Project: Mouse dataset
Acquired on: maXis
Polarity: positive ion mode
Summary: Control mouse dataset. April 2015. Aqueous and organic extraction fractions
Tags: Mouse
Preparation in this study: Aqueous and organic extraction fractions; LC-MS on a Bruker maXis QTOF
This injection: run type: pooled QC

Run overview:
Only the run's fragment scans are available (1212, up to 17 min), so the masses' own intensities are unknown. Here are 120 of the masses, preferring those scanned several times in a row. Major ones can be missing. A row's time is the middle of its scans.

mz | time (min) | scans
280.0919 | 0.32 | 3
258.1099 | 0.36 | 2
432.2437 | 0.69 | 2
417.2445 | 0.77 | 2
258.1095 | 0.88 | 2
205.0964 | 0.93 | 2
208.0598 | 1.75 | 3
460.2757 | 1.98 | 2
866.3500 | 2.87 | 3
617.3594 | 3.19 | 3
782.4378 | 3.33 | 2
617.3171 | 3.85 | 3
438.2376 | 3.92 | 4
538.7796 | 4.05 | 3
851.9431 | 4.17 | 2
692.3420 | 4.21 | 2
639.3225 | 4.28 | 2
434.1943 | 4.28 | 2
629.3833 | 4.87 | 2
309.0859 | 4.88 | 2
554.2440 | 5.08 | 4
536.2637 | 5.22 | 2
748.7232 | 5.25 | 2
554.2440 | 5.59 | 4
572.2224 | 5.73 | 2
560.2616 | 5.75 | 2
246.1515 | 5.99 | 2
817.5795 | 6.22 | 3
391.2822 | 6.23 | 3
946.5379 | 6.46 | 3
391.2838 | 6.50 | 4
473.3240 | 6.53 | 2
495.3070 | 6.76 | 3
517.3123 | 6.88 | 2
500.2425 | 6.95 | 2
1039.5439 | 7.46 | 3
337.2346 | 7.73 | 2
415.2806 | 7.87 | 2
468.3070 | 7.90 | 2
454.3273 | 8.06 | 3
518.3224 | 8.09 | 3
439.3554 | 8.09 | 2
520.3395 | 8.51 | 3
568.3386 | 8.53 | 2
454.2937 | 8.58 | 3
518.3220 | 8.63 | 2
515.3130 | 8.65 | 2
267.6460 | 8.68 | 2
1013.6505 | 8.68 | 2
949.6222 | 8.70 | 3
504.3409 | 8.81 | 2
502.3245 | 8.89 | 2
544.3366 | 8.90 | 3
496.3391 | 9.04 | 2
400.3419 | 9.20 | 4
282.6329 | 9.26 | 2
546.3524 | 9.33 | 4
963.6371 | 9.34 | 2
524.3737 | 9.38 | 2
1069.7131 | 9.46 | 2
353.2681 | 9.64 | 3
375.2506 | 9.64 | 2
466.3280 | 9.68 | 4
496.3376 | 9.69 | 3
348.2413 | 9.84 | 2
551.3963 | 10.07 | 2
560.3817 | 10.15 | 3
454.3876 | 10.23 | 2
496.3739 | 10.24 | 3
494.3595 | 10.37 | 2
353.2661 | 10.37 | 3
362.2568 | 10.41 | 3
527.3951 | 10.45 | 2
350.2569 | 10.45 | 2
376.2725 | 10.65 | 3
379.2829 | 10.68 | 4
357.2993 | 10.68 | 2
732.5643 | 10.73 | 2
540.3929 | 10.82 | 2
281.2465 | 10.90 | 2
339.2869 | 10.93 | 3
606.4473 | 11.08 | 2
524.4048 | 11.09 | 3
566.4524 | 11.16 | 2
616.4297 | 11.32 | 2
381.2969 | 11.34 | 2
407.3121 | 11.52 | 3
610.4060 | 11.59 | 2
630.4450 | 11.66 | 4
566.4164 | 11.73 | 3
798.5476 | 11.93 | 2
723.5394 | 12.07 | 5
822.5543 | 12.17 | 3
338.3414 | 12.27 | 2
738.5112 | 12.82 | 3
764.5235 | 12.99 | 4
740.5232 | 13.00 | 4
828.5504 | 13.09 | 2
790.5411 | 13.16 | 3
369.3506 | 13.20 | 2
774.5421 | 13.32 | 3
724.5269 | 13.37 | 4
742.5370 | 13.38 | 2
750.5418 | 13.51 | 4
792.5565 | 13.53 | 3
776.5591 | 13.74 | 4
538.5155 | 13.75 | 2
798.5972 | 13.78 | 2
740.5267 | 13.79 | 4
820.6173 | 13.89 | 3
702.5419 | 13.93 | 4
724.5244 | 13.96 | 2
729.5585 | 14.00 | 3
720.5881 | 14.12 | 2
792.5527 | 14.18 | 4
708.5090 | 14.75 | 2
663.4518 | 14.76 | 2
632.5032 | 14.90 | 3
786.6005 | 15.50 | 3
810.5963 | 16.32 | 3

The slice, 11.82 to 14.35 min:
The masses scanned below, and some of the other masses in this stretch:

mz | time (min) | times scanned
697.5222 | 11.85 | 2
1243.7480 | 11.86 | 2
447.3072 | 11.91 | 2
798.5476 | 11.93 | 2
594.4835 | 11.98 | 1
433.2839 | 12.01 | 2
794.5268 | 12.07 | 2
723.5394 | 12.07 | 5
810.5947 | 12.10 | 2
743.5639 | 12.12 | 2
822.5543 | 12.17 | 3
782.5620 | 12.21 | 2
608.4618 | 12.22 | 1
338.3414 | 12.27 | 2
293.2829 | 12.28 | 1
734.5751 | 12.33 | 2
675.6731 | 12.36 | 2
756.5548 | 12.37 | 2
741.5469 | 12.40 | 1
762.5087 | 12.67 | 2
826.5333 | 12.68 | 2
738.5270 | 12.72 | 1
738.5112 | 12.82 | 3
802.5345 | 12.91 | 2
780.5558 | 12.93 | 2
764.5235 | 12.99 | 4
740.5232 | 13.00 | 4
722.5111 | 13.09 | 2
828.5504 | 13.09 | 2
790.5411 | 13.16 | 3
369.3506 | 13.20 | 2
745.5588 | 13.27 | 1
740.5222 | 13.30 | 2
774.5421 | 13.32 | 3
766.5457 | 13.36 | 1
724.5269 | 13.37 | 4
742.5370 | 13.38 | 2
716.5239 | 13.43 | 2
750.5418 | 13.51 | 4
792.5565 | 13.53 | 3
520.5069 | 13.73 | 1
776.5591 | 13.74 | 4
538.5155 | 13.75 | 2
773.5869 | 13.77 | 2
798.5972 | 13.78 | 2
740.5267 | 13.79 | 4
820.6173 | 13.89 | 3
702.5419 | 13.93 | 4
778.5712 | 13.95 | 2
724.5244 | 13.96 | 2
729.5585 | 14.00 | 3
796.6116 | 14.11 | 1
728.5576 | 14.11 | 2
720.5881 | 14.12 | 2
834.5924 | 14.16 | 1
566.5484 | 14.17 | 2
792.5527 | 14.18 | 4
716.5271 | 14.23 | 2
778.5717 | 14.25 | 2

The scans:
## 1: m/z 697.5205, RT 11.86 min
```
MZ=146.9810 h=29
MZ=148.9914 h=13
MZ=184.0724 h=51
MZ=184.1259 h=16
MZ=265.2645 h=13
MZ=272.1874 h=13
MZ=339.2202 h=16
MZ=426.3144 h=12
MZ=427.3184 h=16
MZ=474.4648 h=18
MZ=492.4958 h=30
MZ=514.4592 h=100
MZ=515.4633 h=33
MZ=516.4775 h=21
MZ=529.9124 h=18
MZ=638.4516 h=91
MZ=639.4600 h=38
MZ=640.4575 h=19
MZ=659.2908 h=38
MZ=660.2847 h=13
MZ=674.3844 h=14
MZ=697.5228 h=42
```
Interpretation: Tentatively the lipid SM 32:1;O2 (C37H75N2O6P, [M+Na]+). A better scan would help confirm this. Estimated probability 0.68.

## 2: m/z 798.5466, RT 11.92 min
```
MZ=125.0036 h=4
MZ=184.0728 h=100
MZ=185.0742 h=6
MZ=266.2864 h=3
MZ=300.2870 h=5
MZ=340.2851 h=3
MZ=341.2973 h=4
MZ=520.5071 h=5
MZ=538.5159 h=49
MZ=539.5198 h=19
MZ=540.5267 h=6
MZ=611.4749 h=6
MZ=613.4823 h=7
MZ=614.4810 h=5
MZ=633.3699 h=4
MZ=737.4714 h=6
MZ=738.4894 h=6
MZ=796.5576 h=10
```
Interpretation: Likely formula C40H80NO12P ([M+H]+, ion C40H81NO12P+). A better scan would help confirm this. Estimated probability 0.90.

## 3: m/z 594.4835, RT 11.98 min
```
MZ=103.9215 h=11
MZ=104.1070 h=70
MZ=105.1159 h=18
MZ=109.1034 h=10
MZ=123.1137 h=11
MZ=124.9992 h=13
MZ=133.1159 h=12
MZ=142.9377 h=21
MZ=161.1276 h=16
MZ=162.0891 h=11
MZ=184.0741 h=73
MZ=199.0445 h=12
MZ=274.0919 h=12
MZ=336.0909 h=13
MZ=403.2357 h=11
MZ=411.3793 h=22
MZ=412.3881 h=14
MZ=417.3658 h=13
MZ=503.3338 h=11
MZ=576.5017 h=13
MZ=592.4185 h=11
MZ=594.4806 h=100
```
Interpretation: Fragment formulas: 411.3793 C26H51O3+, 104.1070 C5H14NO+. Ion formula probably C32H69NO6P+.

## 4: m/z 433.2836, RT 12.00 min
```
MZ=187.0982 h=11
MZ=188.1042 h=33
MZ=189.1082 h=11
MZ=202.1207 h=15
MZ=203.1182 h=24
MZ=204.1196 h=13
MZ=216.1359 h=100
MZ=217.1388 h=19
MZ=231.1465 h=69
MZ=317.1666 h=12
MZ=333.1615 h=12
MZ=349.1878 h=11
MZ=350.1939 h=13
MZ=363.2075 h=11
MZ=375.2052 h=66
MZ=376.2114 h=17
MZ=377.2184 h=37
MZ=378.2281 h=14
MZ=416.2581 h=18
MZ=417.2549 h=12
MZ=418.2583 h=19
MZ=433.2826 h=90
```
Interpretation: Neutral losses: NH3 to 416.2581. Fragments: 377.2184 C24H29N2O2+, 375.2052 C24H27N2O2+, 203.1182 C12H15N2O+. Ion formula C28H37N2O2+; adduct and structure open.

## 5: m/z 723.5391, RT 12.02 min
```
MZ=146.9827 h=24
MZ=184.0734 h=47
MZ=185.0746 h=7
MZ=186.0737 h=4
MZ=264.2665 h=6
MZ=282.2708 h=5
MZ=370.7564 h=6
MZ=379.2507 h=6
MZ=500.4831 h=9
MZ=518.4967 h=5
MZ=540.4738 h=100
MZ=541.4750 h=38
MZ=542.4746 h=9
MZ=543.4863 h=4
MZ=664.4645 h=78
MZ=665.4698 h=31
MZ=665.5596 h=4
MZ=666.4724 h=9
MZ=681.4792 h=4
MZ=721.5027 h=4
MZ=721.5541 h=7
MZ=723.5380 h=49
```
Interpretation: Assigned product ions: 664.4645 C36H68NNaO6P+, 500.4831 C34H62NO+, 146.9827 C4H4O4P+. Likely formula C39H77N2O6P ([M+Na]+, ion C39H77N2NaO6P+). Estimated probability 0.95.

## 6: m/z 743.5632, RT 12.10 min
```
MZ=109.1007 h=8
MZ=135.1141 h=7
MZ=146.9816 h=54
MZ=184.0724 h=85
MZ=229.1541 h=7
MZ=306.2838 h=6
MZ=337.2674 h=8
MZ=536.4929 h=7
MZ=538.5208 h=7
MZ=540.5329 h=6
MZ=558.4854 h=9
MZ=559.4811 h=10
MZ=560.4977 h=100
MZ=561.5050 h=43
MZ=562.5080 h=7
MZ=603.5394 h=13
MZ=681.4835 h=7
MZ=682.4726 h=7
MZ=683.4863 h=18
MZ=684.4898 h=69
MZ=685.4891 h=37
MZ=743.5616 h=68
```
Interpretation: Neutral losses: C3H9N to 684.4898. Likely the lipid SM 34:0;O3 (C39H81N2O7P, [M+Na]+). Estimated probability 0.82.

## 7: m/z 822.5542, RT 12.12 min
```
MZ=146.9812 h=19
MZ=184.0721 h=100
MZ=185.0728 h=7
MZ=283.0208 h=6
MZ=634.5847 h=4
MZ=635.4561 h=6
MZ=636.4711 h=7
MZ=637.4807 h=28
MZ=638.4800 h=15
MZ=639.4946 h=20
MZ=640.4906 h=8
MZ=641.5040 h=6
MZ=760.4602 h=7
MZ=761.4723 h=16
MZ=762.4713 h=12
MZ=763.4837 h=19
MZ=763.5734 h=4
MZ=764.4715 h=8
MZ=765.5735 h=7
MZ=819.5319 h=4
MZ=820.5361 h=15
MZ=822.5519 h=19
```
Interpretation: Neutral losses: C3H9N to 763.4837. Fragment formulas: 763.4837 C43H72O9P+, 641.5040 C41H70O3P+, 636.4711 C37H67NO5P+. Tentatively the lipid PC 38:6;O (C46H80NO9P, [M+H]+). Estimated probability 0.53.

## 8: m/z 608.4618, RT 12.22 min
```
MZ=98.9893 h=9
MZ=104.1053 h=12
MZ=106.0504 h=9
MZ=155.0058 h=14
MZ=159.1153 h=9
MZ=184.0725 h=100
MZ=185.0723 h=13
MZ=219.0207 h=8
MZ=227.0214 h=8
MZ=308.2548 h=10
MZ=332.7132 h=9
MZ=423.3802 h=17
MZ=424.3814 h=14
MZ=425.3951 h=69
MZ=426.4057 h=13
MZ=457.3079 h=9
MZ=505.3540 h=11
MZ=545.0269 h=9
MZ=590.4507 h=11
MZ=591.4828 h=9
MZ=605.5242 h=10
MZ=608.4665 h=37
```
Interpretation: Assigned ions: 590.4507 C32H65NO6P+, 425.3951 C27H53O3+, 423.3802 C27H51O3+. Fragments are those of a lysophosphatidylcholine. Mass fits LPC 24:0, C32H66NO7P, as [M+H]+. The spectrum gives chain length, not branching or attachment site.

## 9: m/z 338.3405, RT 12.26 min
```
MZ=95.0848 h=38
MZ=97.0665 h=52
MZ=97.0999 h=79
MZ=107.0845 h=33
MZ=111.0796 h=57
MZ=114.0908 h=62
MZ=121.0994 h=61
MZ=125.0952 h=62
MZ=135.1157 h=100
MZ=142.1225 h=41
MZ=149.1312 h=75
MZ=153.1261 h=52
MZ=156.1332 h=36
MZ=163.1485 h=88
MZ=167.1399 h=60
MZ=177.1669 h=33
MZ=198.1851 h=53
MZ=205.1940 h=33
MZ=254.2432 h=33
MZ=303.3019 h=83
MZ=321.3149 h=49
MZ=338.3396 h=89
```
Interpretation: Peaks explained: 303.3019 C22H39+, 163.1485 C12H19+, 149.1312 C11H17+, 135.1157 C10H15+, 114.0908 C6H12NO+, 97.0999 C7H13+. Lipid FA 22:1 amide (C22H43NO, [M+H]+); chains and positions are not fixed. Estimated probability 0.94.

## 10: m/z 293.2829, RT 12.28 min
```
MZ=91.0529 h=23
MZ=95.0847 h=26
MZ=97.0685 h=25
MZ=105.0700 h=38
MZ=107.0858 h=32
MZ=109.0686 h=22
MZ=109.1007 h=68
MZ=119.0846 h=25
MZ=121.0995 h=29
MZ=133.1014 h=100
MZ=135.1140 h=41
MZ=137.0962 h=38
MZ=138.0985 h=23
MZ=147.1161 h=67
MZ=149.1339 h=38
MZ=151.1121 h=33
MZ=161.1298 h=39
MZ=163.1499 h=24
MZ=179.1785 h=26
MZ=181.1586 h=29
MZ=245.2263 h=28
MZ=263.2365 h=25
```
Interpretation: Fragments: 147.1161 C11H15+, 133.1014 C10H13+, 109.1007 C8H13+, 105.0700 C8H9+. Ion formula probably C20H37O+. Estimated probability 0.54.

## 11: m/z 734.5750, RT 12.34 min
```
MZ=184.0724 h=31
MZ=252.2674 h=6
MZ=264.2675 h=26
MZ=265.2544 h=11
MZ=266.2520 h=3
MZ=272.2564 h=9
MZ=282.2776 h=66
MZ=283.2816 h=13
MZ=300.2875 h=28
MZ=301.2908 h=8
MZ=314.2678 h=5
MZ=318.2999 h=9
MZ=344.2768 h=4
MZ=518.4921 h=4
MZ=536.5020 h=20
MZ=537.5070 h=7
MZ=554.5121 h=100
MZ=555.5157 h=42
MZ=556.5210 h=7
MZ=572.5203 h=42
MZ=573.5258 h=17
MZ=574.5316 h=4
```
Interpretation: Neutral losses: C6H10O5 (an anhydrohexose) to 572.5203, C6H12O6 (a hexose) to 554.5121. C40H79NO10, [M+H]+: HexCer 34:0;O4 or an isomer (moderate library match). Sum composition; the individual chains are not resolved.

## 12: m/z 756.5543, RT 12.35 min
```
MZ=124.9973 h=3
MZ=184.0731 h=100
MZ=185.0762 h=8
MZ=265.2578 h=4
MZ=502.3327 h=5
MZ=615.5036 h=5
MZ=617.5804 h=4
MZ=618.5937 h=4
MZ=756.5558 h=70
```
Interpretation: Comes out with scan 11, and the two masses fit one molecule, C40H79NO10, as [M+H]+ there and [M+Na]+ here. Going by this scan only: phosphatidylcholine; PC 34:3; C42H78NO8P; [M+H]+. Sum composition; the individual chains are not resolved.

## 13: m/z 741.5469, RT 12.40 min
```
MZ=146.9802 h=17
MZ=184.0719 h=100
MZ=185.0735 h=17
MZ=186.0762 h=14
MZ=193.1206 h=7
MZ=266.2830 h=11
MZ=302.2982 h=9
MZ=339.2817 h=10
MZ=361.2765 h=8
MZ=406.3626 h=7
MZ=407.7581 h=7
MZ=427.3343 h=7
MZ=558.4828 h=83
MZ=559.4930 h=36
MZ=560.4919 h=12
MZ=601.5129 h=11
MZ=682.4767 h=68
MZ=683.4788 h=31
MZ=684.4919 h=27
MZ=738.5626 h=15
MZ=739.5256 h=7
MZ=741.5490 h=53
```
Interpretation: Neutral losses: C3H9N to 682.4767. Peaks explained: 684.4919 C36H72NNaO7P+, 682.4767 C36H70NNaO7P+, 406.3626 C24H49NNaO2+, 266.2830 C18H36N+. Ion formula probably C39H79N2NaO7P+. Estimated probability 0.61.

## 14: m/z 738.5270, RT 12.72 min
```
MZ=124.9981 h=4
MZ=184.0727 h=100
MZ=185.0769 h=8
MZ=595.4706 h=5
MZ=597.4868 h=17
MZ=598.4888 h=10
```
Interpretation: Tentatively the lipid PC 30:0;O2 (C38H76NO10P, [M+H]+). Estimated probability 0.83.

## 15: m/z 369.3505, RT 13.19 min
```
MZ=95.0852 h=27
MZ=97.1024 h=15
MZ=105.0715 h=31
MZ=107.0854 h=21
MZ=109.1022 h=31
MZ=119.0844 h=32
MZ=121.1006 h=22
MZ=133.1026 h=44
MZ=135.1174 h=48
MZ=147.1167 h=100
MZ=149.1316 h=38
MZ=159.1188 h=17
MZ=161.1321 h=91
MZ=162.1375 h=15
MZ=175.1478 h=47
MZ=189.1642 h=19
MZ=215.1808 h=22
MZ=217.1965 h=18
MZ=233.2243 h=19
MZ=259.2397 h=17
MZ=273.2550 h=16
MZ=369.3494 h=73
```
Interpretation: Assigned ions: 175.1478 C13H19+, 161.1321 C12H17+, 149.1316 C11H17+, 147.1167 C11H15+, 135.1174 C10H15+, 119.0844 C9H11+. Ion formula C27H45+; adduct and structure open. Estimated probability 1.00.

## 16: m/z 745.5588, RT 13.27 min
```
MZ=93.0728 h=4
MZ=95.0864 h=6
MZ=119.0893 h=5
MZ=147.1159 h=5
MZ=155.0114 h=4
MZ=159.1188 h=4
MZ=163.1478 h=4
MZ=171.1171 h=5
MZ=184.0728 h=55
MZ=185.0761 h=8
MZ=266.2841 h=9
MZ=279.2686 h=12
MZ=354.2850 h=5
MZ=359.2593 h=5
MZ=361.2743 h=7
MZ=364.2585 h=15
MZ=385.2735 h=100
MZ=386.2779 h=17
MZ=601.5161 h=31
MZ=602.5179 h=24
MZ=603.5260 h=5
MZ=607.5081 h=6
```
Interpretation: By mass alone: 147.1159 C11H15+, 95.0864 C7H11+. No confident formula. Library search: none.

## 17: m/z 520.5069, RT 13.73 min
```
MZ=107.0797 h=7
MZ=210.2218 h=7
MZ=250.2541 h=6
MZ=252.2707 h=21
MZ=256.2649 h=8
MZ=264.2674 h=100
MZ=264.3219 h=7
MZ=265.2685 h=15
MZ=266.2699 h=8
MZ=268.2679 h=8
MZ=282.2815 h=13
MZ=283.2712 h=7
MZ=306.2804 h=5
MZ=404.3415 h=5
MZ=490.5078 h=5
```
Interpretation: Fragments: 306.2804 C20H36NO+, 264.2674 C18H34N+, 210.2218 C14H28N+. The fragments point to ceramide: Cer 18:1;O2/16:0, C34H67NO3, [M+H-H2O]+. Double-bond positions are not determined.

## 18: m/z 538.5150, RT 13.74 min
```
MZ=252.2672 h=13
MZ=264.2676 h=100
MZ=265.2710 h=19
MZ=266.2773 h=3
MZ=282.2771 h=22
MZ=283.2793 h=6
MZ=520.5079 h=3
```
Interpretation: Elutes with scan 17, and the two masses fit one molecule, C34H67NO3, as [M+H-H2O]+ there and [M+H]+ here. Peaks explained: 282.2771 C18H36NO+, 264.2676 C18H34N+. Level 3: Cer 18:1;O2/16:0 | C34H67NO3 | [M+H]+.

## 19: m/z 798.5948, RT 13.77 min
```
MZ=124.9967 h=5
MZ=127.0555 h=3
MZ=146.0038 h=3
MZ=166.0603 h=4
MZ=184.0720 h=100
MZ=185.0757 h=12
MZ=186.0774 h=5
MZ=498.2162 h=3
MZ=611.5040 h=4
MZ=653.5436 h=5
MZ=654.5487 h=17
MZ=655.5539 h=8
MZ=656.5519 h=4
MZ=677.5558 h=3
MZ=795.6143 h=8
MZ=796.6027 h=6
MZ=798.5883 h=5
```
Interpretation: Ion formula probably C45H85NO8P+. Estimated probability 0.90.

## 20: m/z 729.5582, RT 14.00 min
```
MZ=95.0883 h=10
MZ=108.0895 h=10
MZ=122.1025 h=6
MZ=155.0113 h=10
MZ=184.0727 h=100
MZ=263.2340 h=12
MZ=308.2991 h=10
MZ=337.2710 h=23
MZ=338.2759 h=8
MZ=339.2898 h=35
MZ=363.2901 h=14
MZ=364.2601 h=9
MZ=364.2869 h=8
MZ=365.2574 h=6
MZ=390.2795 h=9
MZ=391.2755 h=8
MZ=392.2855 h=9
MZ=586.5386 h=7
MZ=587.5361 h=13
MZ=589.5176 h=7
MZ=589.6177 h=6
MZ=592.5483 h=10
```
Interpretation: Ion formula probably C41H79NO7P+. The selected precursor is its M+1 isotope peak. Estimated probability 0.50.

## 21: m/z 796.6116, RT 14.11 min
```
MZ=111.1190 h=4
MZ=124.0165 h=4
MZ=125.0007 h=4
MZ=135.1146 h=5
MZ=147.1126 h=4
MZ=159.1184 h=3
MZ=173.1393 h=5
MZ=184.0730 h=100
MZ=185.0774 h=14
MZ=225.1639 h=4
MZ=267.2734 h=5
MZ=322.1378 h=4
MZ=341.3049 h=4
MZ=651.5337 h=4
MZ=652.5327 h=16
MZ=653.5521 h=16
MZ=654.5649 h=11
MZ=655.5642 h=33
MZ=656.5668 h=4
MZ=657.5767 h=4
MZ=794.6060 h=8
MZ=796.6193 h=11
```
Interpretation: Ion formula probably C44H88NNaO7P+. Another ion of the same compound would help confirm this. Estimated probability 0.72.

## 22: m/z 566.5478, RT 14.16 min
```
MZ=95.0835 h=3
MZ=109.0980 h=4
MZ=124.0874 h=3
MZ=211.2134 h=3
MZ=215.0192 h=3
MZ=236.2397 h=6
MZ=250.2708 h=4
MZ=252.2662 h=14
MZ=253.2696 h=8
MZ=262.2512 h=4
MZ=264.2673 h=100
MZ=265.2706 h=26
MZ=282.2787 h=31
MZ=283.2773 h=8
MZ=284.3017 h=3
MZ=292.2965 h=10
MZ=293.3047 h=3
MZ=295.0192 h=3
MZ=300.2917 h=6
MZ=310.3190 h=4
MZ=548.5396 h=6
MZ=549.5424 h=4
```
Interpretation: Fragment formulas: 548.5396 C36H70NO2+, 282.2787 C18H36NO+, 264.2673 C18H34N+, 252.2662 C17H34N+. ceramide; Cer 18:1;O2/18:0; C36H71NO3; [M+H]+.

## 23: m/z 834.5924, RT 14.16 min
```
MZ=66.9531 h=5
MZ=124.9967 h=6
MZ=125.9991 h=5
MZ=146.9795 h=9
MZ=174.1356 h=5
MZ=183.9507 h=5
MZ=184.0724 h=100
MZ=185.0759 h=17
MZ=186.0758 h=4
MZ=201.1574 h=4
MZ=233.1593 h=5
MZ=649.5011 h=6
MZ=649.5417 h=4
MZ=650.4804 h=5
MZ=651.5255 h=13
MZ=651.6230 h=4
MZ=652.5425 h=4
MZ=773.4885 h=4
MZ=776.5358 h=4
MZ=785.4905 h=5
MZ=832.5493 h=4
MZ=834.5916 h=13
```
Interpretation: Likely formula C48H84NO8P ([M+H]+, ion C48H85NO8P+). A better scan would help confirm this. Estimated probability 0.83.

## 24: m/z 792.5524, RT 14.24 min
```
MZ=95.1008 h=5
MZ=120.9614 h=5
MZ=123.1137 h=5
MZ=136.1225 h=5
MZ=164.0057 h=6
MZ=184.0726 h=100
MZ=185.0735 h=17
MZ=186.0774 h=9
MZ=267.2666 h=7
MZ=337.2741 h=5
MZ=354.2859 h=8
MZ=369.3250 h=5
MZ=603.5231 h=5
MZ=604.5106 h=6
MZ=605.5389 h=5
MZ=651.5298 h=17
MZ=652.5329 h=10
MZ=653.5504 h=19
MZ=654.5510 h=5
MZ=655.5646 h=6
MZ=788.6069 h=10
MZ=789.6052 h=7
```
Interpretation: Assigned product ions: 655.5646 C43H75O4+, 653.5504 C43H73O4+, 267.2666 C18H35O+. Ion formula C45H79NO8P+; adduct and structure open. Estimated probability 0.96.

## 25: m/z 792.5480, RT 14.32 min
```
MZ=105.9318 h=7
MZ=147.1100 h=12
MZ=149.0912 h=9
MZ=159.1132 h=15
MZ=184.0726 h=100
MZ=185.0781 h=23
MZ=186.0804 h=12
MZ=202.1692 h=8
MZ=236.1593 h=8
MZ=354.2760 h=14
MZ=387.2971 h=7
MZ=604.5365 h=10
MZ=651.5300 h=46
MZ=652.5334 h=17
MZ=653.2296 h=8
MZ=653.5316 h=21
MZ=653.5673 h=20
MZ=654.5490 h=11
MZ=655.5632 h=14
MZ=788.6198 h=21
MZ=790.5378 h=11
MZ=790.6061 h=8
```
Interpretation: Neutral losses: C2H8NO4P to 651.5300. Ion formula probably C45H79NO8P+.

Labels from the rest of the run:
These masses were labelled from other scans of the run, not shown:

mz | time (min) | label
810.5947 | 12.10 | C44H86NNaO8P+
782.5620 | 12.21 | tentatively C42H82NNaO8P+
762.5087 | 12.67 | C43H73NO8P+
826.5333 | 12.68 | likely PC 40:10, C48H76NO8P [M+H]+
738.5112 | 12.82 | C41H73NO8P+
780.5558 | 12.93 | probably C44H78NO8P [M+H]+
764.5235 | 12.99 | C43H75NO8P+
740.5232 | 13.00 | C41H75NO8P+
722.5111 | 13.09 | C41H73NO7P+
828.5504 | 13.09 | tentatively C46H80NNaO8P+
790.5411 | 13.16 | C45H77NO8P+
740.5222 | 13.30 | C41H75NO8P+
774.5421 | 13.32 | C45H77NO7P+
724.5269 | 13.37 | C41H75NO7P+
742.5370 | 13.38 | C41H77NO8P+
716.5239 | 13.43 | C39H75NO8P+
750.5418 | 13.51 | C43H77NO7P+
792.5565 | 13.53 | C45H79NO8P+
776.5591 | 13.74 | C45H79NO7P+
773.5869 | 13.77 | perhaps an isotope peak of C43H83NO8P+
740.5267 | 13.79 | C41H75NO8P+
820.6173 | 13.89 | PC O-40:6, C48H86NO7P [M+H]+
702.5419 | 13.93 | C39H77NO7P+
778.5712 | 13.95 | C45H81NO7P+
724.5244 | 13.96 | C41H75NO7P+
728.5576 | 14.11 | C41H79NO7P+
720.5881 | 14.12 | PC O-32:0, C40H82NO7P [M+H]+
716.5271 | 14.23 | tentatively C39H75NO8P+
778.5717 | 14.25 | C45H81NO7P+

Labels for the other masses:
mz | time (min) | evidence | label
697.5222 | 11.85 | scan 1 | tentatively SM 32:1;O2, C37H75N2O6P [M+Na]+
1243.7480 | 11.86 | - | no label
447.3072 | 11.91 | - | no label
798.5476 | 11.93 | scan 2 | probably C40H80NO12P [M+H]+
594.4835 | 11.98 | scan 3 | tentatively C32H69NO6P+
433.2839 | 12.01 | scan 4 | probably C28H37N2O2+
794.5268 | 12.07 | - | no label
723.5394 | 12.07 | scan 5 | probably C39H77N2O6P [M+Na]+
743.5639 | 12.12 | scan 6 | likely SM 34:0;O3, C39H81N2O7P [M+Na]+
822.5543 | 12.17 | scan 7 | tentatively PC 38:6;O, C46H80NO9P [M+H]+
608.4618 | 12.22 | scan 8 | LPC 24:0, C32H66NO7P [M+H]+
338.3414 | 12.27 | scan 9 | FA 22:1 amide, C22H43NO [M+H]+, usually a lab contaminant
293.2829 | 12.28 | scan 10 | tentatively C20H37O+
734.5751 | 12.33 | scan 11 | tentatively HexCer 34:0;O4 or an isomer, C40H79NO10 [M+H]+
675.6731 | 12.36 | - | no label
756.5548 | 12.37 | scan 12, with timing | PC 34:3, C42H78NO8P [M+H]+, though it may just be [M+Na]+ of the molecule that gives 734.5751 (tentatively HexCer 34:0;O4 or an isomer)
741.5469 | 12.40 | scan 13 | tentatively C39H79N2NaO7P+
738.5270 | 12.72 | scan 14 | tentatively PC 30:0;O2, C38H76NO10P [M+H]+
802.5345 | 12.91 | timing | probably [M+Na]+ of the molecule that gives 780.5558 (C44H78NO8P)
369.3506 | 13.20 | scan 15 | C27H45+
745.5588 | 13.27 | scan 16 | no label
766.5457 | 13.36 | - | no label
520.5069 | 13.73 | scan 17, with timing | probably [M+H-H2O]+ of the molecule that gives 538.5155 (Cer 18:1;O2/16:0)
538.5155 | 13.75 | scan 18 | Cer 18:1;O2/16:0, C34H67NO3 [M+H]+
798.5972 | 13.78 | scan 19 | tentatively C45H85NO8P+
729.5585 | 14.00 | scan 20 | perhaps an isotope peak of C41H79NO7P+
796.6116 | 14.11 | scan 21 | tentatively C44H88NNaO7P+
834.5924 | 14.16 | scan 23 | probably C48H84NO8P [M+H]+
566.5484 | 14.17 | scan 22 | Cer 18:1;O2/18:0, C36H71NO3 [M+H]+
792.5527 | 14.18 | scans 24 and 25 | C45H79NO8P+

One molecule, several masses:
- At 12.93 min, 2 masses probably come from one molecule, C44H78NO8P: 780.5558 [M+H]+ and 802.5345 [M+Na]+.
- At 13.75 min, 2 masses probably come from one molecule, Cer 18:1;O2/16:0 (C34H67NO3): 538.5155 [M+H]+ and 520.5069 [M+H-H2O]+.